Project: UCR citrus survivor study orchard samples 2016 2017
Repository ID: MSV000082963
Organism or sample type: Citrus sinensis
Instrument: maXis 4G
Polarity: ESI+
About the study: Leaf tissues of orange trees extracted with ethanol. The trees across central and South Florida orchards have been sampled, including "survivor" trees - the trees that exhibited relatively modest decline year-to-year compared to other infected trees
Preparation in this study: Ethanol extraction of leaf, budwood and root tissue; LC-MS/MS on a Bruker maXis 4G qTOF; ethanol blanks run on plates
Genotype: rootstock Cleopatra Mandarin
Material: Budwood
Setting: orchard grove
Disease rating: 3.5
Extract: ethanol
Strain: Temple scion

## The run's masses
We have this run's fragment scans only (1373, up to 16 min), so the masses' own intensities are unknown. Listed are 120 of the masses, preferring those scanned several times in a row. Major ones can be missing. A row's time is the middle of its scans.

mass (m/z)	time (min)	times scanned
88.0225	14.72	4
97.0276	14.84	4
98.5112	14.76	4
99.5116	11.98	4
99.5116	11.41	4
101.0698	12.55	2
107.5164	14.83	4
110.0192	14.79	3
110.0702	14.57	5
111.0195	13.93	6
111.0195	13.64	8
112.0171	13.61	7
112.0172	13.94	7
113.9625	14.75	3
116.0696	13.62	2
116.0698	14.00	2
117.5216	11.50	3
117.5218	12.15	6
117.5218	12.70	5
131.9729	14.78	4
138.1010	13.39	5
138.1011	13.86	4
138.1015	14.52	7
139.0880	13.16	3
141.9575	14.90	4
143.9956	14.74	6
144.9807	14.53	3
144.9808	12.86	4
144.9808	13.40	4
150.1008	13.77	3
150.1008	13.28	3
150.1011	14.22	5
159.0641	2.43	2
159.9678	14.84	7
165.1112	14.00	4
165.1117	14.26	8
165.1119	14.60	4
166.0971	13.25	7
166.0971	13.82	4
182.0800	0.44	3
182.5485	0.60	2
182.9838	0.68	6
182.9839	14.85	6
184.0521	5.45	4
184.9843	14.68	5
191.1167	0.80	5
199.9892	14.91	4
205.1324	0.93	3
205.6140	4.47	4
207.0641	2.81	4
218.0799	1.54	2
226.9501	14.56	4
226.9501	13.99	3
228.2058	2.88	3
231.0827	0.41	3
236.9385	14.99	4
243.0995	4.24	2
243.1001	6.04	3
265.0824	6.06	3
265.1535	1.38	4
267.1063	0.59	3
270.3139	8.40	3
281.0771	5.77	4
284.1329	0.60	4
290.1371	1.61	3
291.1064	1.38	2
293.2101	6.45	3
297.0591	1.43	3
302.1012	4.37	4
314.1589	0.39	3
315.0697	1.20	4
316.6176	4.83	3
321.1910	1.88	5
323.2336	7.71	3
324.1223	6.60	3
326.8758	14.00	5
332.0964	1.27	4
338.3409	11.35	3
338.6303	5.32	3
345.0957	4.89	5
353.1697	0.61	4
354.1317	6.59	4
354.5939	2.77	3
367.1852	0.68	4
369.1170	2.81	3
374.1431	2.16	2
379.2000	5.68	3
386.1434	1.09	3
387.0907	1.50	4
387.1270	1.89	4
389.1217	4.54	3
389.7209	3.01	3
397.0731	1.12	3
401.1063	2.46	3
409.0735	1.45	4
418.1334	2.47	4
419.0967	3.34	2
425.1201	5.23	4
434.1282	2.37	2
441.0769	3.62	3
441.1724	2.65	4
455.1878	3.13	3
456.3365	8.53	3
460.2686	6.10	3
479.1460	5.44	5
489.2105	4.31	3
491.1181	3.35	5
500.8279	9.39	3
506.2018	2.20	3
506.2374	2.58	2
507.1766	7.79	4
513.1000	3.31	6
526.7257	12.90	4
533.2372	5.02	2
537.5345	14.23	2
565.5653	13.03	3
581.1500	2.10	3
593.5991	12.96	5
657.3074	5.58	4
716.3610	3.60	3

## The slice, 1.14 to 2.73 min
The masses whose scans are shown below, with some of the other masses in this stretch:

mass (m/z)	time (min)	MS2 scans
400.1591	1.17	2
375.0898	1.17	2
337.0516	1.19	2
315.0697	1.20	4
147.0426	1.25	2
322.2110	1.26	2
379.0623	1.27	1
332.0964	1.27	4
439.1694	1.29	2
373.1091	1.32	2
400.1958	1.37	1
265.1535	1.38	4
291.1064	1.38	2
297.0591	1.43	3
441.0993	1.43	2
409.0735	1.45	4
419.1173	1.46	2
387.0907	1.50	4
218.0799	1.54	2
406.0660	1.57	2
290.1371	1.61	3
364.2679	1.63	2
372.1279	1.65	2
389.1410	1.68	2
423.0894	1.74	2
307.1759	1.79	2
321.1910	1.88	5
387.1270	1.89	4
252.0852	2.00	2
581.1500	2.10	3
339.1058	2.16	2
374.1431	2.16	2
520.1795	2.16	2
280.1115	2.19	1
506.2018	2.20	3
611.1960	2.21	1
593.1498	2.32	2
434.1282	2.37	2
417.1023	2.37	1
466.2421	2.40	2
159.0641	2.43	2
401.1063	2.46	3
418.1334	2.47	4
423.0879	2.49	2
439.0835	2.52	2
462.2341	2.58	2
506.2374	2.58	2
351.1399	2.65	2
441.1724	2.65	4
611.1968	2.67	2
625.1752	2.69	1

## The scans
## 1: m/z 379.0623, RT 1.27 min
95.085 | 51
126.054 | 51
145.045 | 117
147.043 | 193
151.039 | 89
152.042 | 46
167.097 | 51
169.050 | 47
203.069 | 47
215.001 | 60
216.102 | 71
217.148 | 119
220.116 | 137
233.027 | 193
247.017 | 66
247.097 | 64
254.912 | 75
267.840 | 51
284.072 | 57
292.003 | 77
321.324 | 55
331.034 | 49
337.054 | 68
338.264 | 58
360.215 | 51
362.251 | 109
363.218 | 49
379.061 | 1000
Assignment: Ion formula probably C15H16NaO10+. This scan alone may not settle the call.

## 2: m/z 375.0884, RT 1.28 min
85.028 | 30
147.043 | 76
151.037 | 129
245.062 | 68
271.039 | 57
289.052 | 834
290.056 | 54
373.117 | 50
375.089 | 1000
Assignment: Ion formula probably C15H19O11+. This scan alone may not settle the call.

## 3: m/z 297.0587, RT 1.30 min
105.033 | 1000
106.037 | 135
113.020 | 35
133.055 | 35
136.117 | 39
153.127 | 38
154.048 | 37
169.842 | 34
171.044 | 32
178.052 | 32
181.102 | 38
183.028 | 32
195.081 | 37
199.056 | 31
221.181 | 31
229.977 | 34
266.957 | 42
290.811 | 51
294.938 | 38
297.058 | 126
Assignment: Ion formula probably C13H13O8+. This scan alone may not settle the call. Confidence 0.77.
Peak assignments: 105.033 C7H5O+; 297.058 C13H13O8+ (precursor)

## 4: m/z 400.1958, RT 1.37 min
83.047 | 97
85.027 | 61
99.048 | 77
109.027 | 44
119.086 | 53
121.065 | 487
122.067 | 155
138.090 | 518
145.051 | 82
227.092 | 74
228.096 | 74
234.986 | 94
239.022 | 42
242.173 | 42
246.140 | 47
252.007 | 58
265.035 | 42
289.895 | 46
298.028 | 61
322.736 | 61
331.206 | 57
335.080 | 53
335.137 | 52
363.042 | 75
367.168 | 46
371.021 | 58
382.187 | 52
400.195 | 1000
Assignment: Losses from the precursor: H2O to 382.187. Fragments with one fitting formula: 119.086 C9H11+. No confident formula. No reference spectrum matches.

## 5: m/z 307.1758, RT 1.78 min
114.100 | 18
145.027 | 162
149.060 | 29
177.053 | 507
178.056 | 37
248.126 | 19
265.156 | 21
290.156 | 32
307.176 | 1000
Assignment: C15H22N4O3, [M+H]+: Feruloyl agmatine or an isomer (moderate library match). COc1cc(C=CC(=O)NCCCCN=C(N)N)ccc1O. Belongs to Phenylpropanoids and polyketides / Cinnamic acids and derivatives.
Peak assignments: 149.060 C9H9O2+; 177.053 C10H9O3+; 307.176 C15H23N4O3+ (precursor)

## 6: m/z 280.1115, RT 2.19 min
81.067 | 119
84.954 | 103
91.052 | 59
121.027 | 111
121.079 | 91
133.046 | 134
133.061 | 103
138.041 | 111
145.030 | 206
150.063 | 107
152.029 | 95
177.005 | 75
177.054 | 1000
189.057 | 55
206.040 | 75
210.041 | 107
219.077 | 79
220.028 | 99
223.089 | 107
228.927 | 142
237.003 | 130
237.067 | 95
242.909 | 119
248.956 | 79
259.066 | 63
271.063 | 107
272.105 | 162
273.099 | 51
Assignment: Formula candidates: C13H18N3O2S+ 0.11. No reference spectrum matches.

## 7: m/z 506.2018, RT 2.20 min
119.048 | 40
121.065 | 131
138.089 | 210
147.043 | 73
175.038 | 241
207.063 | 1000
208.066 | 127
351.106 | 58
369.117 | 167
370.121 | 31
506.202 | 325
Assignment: Ion formula C25H32NO10+; adduct and structure open. Confidence 0.98.
Peak assignments: 121.065 C8H9O+; 147.043 C9H7O2+; 175.038 C10H7O3+; 207.063 C11H11O4+; 351.106 C17H19O8+; 369.117 C17H21O9+; 506.202 C25H32NO10+ (precursor)

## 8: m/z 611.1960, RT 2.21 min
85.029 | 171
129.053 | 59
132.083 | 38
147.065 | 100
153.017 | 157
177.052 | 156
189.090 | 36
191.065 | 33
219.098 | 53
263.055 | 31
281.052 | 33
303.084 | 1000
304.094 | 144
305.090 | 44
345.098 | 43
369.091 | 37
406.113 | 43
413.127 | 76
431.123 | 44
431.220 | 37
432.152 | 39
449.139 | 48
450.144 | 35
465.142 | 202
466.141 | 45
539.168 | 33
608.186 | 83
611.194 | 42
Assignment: [M+H]+ of C28H34O15. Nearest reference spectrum Hesperidin, c1(C2CC(=O)c3c(O)cc(OC4OC(COC5OC(C)C(O)C(O)C5O)C(O)C(O)C4O)cc3O2)ccc(OC)c(O)c1; the fit is partial, so an isomer is as likely. The spectrum does not separate it from 7-[(2-O-alpha-L-Rhamnopyranosyl-beta-D-glucopyranosyl)oxy]-4',5-dihydroxy-3'-methoxyflavanone (COc1cc(C2CC(=O)c3c(O)cc(OC4OC(CO)C(O)C(O)C4OC4OC(C)C(O)C(O)C4O)cc3O2)ccc1O). Belongs to Phenylpropanoids and polyketides / Flavonoids.
Peak assignments: 85.029 C4H5O2+; 147.065 C6H11O4+; 153.017 C7H5O4+; 263.055 C13H11O6+; 303.084 C16H15O6+; 345.098 C18H17O7+; 413.127 C15H25O13+; 465.142 C22H25O11+; 611.194 C28H35O15+ (precursor)

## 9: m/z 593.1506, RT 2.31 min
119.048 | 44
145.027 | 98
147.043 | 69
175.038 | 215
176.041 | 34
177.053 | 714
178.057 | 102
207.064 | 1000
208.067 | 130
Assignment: Ion formula C27H29O15+; adduct and structure open. Confidence 0.99. Class: Organooxygen compounds.
Peak assignments: 119.048 C8H7O+; 147.043 C9H7O2+; 175.038 C10H7O3+; 177.053 C10H9O3+; 207.064 C11H11O4+

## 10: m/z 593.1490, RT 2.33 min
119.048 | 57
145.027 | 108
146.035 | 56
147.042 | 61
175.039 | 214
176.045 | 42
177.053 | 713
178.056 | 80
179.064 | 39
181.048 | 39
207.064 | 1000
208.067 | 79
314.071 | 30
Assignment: Ion formula C27H29O15+; adduct and structure open. Confidence 0.99. Class: Organooxygen compounds.
Peak assignments: 119.048 C8H7O+; 175.039 C10H7O3+; 177.053 C10H9O3+; 207.064 C11H11O4+

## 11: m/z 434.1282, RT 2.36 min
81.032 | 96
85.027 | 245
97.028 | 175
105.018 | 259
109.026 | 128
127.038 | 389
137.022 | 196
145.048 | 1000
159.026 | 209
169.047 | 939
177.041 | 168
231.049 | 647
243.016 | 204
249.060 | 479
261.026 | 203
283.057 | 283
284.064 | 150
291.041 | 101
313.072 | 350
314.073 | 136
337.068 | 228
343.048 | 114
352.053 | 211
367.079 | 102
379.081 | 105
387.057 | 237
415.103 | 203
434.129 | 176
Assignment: Ion formula C17H24NO12+; adduct and structure open. Confidence 1.00.
Peak assignments: 81.032 C5H5O+; 85.027 C4H5O2+; 97.028 C5H5O2+; 105.018 C3H5O4+; 127.038 C6H7O3+; 137.022 C7H5O3+; 145.048 C6H9O4+; 231.049 C9H11O7+; 249.060 C9H13O8+; 283.057 C16H11O5+; 352.053 C11H14NO12+; 434.129 C17H24NO12+ (precursor)

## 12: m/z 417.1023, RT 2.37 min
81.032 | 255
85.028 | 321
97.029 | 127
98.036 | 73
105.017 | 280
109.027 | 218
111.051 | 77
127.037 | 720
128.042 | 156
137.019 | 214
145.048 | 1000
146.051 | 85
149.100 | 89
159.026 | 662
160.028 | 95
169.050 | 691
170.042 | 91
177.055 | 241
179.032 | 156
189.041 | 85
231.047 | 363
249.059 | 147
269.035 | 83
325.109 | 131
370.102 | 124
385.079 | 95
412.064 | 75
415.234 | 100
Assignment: C17H21O12+; most likely C17H20O12 as [M+H]+. No structure assigned. Confidence 0.94.
Peak assignments: 81.032 C5H5O+; 85.028 C4H5O2+; 97.029 C5H5O2+; 105.017 C3H5O4+; 145.048 C6H9O4+; 169.050 C8H9O4+; 177.055 C10H9O3+; 179.032 C9H7O4+; 189.041 C7H9O6+; 249.059 C9H13O8+; 385.079 C16H17O11+

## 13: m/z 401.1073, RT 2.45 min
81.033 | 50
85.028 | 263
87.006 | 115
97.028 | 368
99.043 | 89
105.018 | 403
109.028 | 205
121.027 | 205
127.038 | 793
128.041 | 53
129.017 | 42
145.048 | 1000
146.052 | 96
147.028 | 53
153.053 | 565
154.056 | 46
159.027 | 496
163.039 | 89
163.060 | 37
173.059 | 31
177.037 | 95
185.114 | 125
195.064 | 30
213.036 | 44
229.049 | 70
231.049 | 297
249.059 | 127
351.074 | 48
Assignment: C17H21O11+; most likely C17H20O11 as [M+H]+. No structure assigned. Confidence 1.00. Class: Organooxygen compounds.
Structure candidates for C17H20O11 [M+H]+, most likely first: COC(=O)c1ccccc1OC1OC(COC(=O)CC(=O)O)C(O)C(O)C1O (in silico): 0.18; none of these: 0.82
Peak assignments: 81.033 C5H5O+; 85.028 C4H5O2+; 97.028 C5H5O2+; 99.043 C5H7O2+; 105.018 C3H5O4+; 109.028 C6H5O2+; 121.027 C7H5O2+; 127.038 C6H7O3+; 129.017 C5H5O4+; 145.048 C6H9O4+; 147.028 C5H7O5+; 159.027 C6H7O5+; 163.039 C9H7O3+; 231.049 C9H11O7+; 249.059 C9H13O8+

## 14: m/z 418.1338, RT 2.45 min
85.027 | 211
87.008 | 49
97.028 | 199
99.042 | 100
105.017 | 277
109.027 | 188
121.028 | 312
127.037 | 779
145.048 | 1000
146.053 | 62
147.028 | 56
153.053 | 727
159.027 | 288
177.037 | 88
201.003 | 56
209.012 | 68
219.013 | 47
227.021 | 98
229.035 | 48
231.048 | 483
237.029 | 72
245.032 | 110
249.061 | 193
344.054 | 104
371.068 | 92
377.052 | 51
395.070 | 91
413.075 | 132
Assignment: Comes out with scan 13, and the two masses fit one molecule, C17H20O11, as [M+H]+ there and [M+NH4]+ here. So this ion is probably C17H24NO11+.
Structure candidates for C17H20O11 [M+NH4]+, most likely first: COC(=O)c1ccccc1OC1OC(COC(=O)CC(=O)O)C(O)C(O)C1O (in silico): 0.11; none of these: 0.89
Peak assignments: 85.027 C4H5O2+; 87.008 C3H3O3+; 97.028 C5H5O2+; 105.017 C3H5O4+; 109.027 C6H5O2+; 121.028 C7H5O2+; 145.048 C6H9O4+; 147.028 C5H7O5+; 153.053 C8H9O3+; 159.027 C6H7O5+; 201.003 C7H5O7+; 219.013 C7H7O8+; 229.035 C9H9O7+; 231.048 C9H11O7+; 249.061 C9H13O8+

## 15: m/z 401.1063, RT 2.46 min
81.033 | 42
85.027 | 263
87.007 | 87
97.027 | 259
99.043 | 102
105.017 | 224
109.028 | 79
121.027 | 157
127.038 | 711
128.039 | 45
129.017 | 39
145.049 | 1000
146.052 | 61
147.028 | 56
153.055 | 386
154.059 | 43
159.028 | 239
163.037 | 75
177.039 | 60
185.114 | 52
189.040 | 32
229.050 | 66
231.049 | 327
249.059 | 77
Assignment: C17H21O11+; most likely C17H20O11 as [M+H]+. No structure assigned. Confidence 1.00.
Structure candidates for C17H20O11 [M+H]+, most likely first: COC(=O)c1ccccc1OC1OC(COC(=O)CC(=O)O)C(O)C(O)C1O (in silico): 0.18; none of these: 0.82
Peak assignments: 81.033 C5H5O+; 85.027 C4H5O2+; 87.007 C3H3O3+; 97.027 C5H5O2+; 99.043 C5H7O2+; 105.017 C3H5O4+; 109.028 C6H5O2+; 121.027 C7H5O2+; 127.038 C6H7O3+; 145.049 C6H9O4+; 147.028 C5H7O5+; 153.055 C8H9O3+; 159.028 C6H7O5+; 177.039 C6H9O6+; 231.049 C9H11O7+; 249.059 C9H13O8+

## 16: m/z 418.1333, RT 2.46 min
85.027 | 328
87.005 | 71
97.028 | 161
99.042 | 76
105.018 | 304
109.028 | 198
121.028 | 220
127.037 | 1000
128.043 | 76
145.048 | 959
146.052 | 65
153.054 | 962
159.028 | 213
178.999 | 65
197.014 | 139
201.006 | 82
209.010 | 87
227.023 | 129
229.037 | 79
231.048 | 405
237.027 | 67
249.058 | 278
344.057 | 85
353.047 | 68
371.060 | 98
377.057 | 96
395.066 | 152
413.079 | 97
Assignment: Comes out with scan 13, and the two masses fit one molecule, C17H20O11, as [M+H]+ there and [M+NH4]+ here. The ion is then C17H24NO11+.
Structure candidates for C17H20O11 [M+NH4]+, most likely first: COC(=O)c1ccccc1OC1OC(COC(=O)CC(=O)O)C(O)C(O)C1O (in silico): 0.11; none of these: 0.89
Peak assignments: 85.027 C4H5O2+; 97.028 C5H5O2+; 105.018 C3H5O4+; 109.028 C6H5O2+; 121.028 C7H5O2+; 127.037 C6H7O3+; 145.048 C6H9O4+; 153.054 C8H9O3+; 159.028 C6H7O5+; 231.048 C9H11O7+

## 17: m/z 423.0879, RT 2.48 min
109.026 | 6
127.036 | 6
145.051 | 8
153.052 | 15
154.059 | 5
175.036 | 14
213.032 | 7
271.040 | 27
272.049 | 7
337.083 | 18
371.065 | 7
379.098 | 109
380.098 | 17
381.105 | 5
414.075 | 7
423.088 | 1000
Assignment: Elutes with scan 13, and the two masses fit one molecule, C17H20O11, as [M+H]+ there and [M+Na]+ here. The ion is then C17H20NaO11+.
Structure candidates for C17H20O11 [M+Na]+, most likely first: COC(=O)c1ccccc1OC1OC(COC(=O)CC(=O)O)C(O)C(O)C1O (in silico): 0.21; none of these: 0.79
Peak assignments: 109.026 C4H6NaO2+; 127.036 C4H8NaO3+; 153.052 C6H10NaO3+; 175.036 C8H8NaO3+; 271.040 C9H12NaO8+; 379.098 C16H20NaO9+; 423.088 C17H20NaO11+ (precursor)

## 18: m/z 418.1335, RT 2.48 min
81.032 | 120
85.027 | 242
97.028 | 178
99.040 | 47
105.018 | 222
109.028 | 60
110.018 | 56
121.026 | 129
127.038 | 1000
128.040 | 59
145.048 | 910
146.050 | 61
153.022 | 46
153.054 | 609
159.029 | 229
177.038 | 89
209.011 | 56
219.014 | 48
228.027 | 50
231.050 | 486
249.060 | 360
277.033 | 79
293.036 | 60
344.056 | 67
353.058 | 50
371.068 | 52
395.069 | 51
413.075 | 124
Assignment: Comes out with scan 13, and together they fit one molecule, C17H20O11, as [M+H]+ there and [M+NH4]+ here. So this ion is probably C17H24NO11+.
Structure candidates for C17H20O11 [M+NH4]+, most likely first: COC(=O)c1ccccc1OC1OC(COC(=O)CC(=O)O)C(O)C(O)C1O (in silico): 0.11; none of these: 0.89
Peak assignments: 85.027 C4H5O2+; 97.028 C5H5O2+; 105.018 C3H5O4+; 109.028 C6H5O2+; 127.038 C6H7O3+; 145.048 C6H9O4+; 153.054 C8H9O3+; 159.029 C6H7O5+; 177.038 C6H9O6+; 219.014 C7H7O8+; 231.050 C9H11O7+; 249.060 C9H13O8+

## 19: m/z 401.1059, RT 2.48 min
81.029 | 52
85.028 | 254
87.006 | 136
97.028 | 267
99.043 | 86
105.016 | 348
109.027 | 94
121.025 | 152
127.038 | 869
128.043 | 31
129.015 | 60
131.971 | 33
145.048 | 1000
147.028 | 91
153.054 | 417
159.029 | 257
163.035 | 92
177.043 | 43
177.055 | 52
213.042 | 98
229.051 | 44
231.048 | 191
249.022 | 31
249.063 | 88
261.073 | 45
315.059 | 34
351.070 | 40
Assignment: C17H21O11+; most likely C17H20O11 as [M+H]+. No structure assigned. Confidence 0.99. Class: Organooxygen compounds.
Structure candidates for C17H20O11 [M+H]+, most likely first: COC(=O)c1ccccc1OC1OC(COC(=O)CC(=O)O)C(O)C(O)C1O (in silico): 0.18; none of these: 0.82
Peak assignments: 85.028 C4H5O2+; 87.006 C3H3O3+; 97.028 C5H5O2+; 99.043 C5H7O2+; 127.038 C6H7O3+; 145.048 C6H9O4+; 147.028 C5H7O5+; 153.054 C8H9O3+; 159.029 C6H7O5+; 177.055 C10H9O3+; 231.048 C9H11O7+; 261.073 C14H13O5+

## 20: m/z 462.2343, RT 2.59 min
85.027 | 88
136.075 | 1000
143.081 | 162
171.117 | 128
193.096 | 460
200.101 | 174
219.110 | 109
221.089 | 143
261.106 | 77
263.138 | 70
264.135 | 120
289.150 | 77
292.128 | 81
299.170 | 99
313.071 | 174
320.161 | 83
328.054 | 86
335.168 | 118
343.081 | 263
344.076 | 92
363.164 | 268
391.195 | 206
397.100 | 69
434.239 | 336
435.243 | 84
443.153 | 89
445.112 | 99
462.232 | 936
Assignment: C22H32N5O6+; most likely C22H31N5O6 as [M+H]+. No structure assigned. Confidence 0.96. Class: Carboxylic acids and derivatives.
Peak assignments: 136.075 C8H10NO+; 143.081 C6H11N2O2+; 171.117 C13H15+; 200.101 C8H14N3O3+; 221.089 C6H13N4O5+; 263.138 C14H19N2O3+; 264.135 C13H18N3O3+; 289.150 C11H21N4O5+; 292.128 C14H18N3O4+; 299.170 C13H23N4O4+; 335.168 C16H23N4O4+; 363.164 C17H23N4O5+; 391.195 C19H27N4O5+; 434.239 C21H32N5O5+; 462.232 C22H32N5O6+ (precursor)

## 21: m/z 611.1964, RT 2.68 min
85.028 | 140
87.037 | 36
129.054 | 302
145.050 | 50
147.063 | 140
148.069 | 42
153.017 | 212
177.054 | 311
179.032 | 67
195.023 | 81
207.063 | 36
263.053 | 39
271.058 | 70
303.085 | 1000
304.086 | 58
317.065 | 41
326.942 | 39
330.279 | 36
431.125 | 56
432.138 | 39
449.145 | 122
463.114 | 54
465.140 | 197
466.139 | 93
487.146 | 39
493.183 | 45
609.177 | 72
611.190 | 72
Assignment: Level 3: C28H34O15 | [M+H]+ | Hesperidin or isomer | COc1ccc(C2CC(=O)c3c(O)cc(OC4OC(COC5OC(C)C(O)C(O)C5O)C(O)C(O)C4O)cc3O2)cc1O The isomer 7-[(2-O-alpha-L-Rhamnopyranosyl-beta-D-glucopyranosyl)oxy]-4',5-dihydroxy-3'-methoxyflavanone (COc1cc(C2CC(=O)c3c(O)cc(OC4OC(CO)C(O)C(O)C4OC4OC(C)C(O)C(O)C4O)cc3O2)ccc1O) fits about as well. Belongs to Flavonoids.
Peak assignments: 85.028 C4H5O2+; 129.054 C6H9O3+; 153.017 C7H5O4+; 177.054 C10H9O3+; 263.053 C13H11O6+; 303.085 C16H15O6+; 449.145 C22H25O10+; 465.140 C22H25O11+; 611.190 C28H35O15+ (precursor)

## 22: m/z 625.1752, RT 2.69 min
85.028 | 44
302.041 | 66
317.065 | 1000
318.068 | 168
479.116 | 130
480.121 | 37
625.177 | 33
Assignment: [M+H]+, C28H32O16, COc1cc(-c2oc3cc(O)cc(O)c3c(=O)c2OC2OC(COC3OC(C)C(O)C(O)C3O)C(O)C(O)C2O)ccc1O, isorhamnetin-3-O-rutinoside [level 2] Ambiguous: Isorhamnetin 3-O-neohesperidoside (COc1cc(-c2oc3cc(O)cc(O)c3c(=O)c2OC2OC(CO)C(O)C(O)C2OC2OC(C)C(O)C(O)C2O)ccc1O) fits too.
Peak assignments: 317.065 C16H13O7+; 479.116 C22H23O12+; 625.177 C28H33O16+ (precursor)

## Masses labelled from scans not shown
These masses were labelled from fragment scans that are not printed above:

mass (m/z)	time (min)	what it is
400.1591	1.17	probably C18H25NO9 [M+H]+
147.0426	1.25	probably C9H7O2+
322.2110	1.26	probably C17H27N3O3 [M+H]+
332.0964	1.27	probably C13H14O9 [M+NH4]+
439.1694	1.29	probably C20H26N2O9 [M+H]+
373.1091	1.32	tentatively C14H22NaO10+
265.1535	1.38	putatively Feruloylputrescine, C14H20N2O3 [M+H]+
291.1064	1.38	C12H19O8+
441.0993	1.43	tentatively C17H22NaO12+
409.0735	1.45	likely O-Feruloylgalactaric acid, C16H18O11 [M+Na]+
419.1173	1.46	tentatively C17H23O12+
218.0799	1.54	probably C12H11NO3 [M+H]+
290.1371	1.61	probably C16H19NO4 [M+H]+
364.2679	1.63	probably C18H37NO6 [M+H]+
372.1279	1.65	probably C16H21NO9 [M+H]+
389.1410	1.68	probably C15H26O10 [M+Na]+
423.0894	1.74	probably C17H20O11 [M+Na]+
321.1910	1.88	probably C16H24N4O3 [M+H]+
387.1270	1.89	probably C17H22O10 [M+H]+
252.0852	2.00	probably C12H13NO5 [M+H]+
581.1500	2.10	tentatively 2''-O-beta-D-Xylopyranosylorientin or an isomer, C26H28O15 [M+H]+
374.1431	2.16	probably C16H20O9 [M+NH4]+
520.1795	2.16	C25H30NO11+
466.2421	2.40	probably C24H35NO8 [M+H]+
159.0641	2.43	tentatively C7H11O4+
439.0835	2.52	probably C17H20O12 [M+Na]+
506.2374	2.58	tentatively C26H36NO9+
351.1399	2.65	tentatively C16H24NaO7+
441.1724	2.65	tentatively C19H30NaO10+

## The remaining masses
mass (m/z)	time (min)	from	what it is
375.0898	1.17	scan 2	tentatively C15H19O11+
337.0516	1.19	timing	probably [M+Na]+ of the molecule that gives 332.0964 (C13H14O9)
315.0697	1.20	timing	probably [M+H]+ of the molecule that gives 332.0964 (C13H14O9)
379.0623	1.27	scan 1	tentatively C15H16NaO10+
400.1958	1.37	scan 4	no label
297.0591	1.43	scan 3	tentatively C13H13O8+
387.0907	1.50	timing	probably [M+H]+ of the molecule that gives 409.0735 (likely O-Feruloylgalactaric acid)
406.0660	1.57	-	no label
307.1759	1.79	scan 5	tentatively Feruloyl agmatine or an isomer, C15H22N4O3 [M+H]+
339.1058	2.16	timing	probably [M+H-H2O]+ of the molecule that gives 374.1431 (C16H20O9)
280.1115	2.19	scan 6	no label
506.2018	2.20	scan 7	C25H32NO10+
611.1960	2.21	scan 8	tentatively Hesperidin or an isomer, C28H34O15 [M+H]+
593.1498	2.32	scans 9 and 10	C27H29O15+
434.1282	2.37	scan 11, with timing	probably [M+NH4]+ of the molecule that gives 417.1023 (C17H20O12)
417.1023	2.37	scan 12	probably C17H20O12 [M+H]+
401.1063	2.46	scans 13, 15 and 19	probably C17H20O11 [M+H]+
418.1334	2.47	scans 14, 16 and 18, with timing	probably [M+NH4]+ of the molecule that gives 401.1063 (C17H20O11)
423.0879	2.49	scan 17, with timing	probably [M+Na]+ of the molecule that gives 401.1063 (C17H20O11)
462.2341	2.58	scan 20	probably C22H31N5O6 [M+H]+
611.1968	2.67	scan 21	tentatively Hesperidin or an isomer, C28H34O15 [M+H]+
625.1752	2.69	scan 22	putatively isorhamnetin-3-O-rutinoside or an isomer, C28H32O16 [M+H]+

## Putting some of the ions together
- At 1.27 min, 3 masses probably come from one molecule, C13H14O9: 332.0964 [M+NH4]+, 315.0697 [M+H]+ and 337.0516 [M+Na]+.
- At 1.45 min, 2 masses probably come from one molecule, likely O-Feruloylgalactaric acid (C16H18O11): 409.0735 [M+Na]+ and 387.0907 [M+H]+.
- At 2.16 min, 2 masses probably come from one molecule, C16H20O9: 374.1431 [M+NH4]+ and 339.1058 [M+H-H2O]+.
- At 2.37 min, 2 masses probably come from one molecule, C17H20O12: 417.1023 [M+H]+ and 434.1282 [M+NH4]+.
- At 2.46 min, 3 masses probably come from one molecule, C17H20O11: 401.1063 [M+H]+, 423.0879 [M+Na]+ and 418.1334 [M+NH4]+.